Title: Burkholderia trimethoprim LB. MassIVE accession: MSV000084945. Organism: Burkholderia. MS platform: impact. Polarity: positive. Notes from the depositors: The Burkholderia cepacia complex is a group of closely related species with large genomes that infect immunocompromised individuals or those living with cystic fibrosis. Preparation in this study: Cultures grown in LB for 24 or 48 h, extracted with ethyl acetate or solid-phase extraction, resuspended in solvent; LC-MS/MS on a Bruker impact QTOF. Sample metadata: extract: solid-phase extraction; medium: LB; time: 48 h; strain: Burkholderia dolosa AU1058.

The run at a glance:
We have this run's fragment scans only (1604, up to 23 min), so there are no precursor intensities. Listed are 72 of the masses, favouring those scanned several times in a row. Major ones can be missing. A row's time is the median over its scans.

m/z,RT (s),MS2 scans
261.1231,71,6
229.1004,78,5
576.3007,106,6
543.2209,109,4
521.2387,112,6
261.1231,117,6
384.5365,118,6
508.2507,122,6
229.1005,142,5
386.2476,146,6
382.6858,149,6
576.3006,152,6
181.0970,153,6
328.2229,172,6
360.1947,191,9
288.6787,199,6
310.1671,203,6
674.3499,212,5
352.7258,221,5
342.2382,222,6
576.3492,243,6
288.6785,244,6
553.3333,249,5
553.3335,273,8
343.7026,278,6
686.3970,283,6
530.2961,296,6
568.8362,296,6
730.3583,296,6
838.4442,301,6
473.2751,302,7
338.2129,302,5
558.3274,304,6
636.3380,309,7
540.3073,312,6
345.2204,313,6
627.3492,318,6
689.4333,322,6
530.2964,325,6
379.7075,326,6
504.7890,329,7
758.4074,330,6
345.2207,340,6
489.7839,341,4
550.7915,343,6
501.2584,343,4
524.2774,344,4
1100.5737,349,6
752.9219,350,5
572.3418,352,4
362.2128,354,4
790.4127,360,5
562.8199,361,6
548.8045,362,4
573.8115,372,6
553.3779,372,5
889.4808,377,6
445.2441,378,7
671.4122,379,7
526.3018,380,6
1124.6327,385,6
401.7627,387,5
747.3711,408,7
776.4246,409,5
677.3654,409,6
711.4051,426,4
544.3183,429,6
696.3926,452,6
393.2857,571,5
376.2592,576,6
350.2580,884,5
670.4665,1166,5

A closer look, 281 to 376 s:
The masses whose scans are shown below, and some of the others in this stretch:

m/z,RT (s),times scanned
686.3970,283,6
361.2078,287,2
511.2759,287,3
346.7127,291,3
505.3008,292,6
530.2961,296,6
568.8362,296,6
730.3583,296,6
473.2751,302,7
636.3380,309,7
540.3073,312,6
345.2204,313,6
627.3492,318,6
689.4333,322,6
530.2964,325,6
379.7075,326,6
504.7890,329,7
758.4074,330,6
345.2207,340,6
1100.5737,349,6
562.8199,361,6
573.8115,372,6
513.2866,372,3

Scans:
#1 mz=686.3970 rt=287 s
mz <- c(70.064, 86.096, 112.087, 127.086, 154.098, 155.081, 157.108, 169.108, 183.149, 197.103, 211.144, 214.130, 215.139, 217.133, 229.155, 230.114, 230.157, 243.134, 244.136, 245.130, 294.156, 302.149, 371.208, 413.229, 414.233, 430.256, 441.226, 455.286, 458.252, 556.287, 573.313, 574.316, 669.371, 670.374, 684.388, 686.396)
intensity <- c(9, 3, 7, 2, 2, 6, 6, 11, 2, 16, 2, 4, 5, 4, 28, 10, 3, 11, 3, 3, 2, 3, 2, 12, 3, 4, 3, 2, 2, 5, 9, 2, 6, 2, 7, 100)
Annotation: Mass differences fit NH3 to 669.371. Tentatively CCC(C)C(NC(=O)C1CCCN1C(=O)C(Cc1ccccc1)NC(=O)C1CCCN1C(=O)CNC(=O)C(N)CCCNC(=N)N)C(=O)O or a related isomer (C33H51N9O7, [M+H]+).

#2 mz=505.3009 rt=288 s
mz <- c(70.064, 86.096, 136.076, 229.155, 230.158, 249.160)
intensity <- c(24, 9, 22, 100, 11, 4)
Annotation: Tentatively CCC(C)C(NC(=O)C1CCCN1C(=O)C(NC(=O)C(N)Cc1ccc(O)cc1)C(C)CC)C(=O)O or a related isomer (C26H40N4O6, [M+H]+).

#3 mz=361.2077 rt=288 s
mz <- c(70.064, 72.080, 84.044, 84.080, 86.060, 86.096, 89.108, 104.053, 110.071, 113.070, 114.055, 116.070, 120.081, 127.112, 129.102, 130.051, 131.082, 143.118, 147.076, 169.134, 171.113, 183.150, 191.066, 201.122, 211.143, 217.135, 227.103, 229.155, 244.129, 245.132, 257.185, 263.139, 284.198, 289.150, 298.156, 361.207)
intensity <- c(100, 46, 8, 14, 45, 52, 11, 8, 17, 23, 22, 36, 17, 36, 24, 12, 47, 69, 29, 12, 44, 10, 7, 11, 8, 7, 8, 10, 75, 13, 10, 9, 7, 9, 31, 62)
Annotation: Tentative composition C15H29N4O6+. This spectrum alone may not be enough to confirm it.

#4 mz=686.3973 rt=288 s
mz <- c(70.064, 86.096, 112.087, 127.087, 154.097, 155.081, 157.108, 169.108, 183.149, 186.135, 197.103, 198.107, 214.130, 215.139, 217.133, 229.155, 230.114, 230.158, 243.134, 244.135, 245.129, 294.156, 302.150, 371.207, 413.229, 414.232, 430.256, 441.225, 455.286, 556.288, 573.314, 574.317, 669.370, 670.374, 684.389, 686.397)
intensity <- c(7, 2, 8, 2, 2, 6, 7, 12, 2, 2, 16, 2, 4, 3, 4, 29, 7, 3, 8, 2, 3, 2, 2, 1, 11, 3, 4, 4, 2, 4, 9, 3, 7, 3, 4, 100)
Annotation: Mass differences fit NH3 to 669.370. Tentatively CCC(C)C(NC(=O)C1CCCN1C(=O)C(Cc1ccccc1)NC(=O)C1CCCN1C(=O)CNC(=O)C(N)CCCNC(=N)N)C(=O)O or a related isomer (C33H51N9O7, [M+H]+). Likely class: Polypeptides.

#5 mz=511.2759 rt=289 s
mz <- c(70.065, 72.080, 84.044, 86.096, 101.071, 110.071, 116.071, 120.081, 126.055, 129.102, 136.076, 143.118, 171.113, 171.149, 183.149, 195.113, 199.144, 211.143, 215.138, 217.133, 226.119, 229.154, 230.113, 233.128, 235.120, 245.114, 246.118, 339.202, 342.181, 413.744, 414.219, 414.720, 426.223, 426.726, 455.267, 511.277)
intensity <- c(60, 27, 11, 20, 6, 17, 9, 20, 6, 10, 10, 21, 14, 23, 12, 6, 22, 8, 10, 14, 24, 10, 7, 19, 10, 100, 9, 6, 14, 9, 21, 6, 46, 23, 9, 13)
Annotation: By mass alone: 171.149 C9H19N2O+, 143.118 C7H15N2O+, 110.071 C5H8N3+, 86.096 C5H12N+, 70.065 C4H8N+. No confident formula. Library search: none.

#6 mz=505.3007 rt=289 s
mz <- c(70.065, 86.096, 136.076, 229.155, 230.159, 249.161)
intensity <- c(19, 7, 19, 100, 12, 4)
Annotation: Tentatively CCC(C)C(NC(=O)C1CCCN1C(=O)C(NC(=O)C(N)Cc1ccc(O)cc1)C(C)CC)C(=O)O or a related isomer (C26H40N4O6, [M+H]+).

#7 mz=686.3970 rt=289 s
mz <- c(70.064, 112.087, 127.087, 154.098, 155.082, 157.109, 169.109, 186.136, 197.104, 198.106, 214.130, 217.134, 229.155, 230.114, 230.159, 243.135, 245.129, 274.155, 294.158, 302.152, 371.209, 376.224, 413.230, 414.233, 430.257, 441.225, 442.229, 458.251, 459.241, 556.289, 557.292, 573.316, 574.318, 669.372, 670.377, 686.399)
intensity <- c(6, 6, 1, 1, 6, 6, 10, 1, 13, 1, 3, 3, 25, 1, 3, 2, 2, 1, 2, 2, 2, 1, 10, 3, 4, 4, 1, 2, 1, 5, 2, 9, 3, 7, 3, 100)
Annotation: Mass differences fit NH3 to 669.372. Tentatively CCC(C)C(NC(=O)C1CCCN1C(=O)C(Cc1ccccc1)NC(=O)C1CCCN1C(=O)CNC(=O)C(N)CCCNC(=N)N)C(=O)O or a related isomer (C33H51N9O7, [M+H]+). Likely class: Polypeptides.

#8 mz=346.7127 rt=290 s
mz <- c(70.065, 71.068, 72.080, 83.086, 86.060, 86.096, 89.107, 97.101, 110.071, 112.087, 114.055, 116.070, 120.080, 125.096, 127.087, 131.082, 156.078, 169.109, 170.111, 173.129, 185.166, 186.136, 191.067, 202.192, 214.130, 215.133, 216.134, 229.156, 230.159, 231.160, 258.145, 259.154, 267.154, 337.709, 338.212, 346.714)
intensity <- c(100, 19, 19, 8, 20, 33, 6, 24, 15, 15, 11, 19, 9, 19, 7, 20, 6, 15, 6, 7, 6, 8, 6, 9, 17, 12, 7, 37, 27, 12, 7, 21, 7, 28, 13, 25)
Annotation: By mass alone: 131.082 C5H11N2O2+, 97.101 C7H13+, 86.096 C5H12N+, 86.060 C4H8NO+, 70.065 C4H8N+. No confident formula. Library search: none.

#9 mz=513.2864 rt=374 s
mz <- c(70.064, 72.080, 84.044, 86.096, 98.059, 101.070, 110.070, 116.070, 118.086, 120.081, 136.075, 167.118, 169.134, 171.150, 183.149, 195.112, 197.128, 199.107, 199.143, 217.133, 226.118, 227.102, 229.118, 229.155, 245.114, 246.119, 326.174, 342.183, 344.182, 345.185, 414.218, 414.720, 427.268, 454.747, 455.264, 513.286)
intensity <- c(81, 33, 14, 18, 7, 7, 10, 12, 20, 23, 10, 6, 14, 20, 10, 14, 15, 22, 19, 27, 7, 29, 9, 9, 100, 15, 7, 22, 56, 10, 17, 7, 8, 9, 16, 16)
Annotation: By mass alone: 171.150 C9H19N2O+, 169.134 C9H17N2O+, 118.086 C5H12NO2+, 116.070 C5H10NO2+, 86.096 C5H12N+. No confident formula. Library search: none.

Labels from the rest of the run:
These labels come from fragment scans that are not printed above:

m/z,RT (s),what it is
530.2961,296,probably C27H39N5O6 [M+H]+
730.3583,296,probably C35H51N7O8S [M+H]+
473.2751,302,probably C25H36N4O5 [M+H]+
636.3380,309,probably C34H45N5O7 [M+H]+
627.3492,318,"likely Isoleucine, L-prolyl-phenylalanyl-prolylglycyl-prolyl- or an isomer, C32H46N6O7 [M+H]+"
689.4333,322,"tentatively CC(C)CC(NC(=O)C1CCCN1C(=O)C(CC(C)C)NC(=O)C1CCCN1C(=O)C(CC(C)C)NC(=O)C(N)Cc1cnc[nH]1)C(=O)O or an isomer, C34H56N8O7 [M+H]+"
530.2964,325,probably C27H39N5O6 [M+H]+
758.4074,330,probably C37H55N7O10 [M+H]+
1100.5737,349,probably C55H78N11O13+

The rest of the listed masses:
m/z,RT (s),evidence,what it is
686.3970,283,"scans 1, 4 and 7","tentatively CCC(C)C(NC(=O)C1CCCN1C(=O)C(Cc1ccccc1)NC(=O)C1CCCN1C(=O)CNC(=O)C(N)CCCNC(=N)N)C(=O)O or an isomer, C33H51N9O7 [M+H]+"
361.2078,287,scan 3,tentatively C15H29N4O6+
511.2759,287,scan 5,unlabelled
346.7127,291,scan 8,unlabelled
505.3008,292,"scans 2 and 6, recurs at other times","tentatively CCC(C)C(NC(=O)C1CCCN1C(=O)C(NC(=O)C(N)Cc1ccc(O)cc1)C(C)CC)C(=O)O or an isomer, C26H40N4O6 [M+H]+ (perhaps background, or a peak's tail)"
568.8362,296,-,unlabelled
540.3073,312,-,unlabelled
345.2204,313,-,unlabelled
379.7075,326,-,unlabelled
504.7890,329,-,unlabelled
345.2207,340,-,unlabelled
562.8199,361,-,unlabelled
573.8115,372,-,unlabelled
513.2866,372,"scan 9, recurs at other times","unlabelled (perhaps background, or a peak's tail)"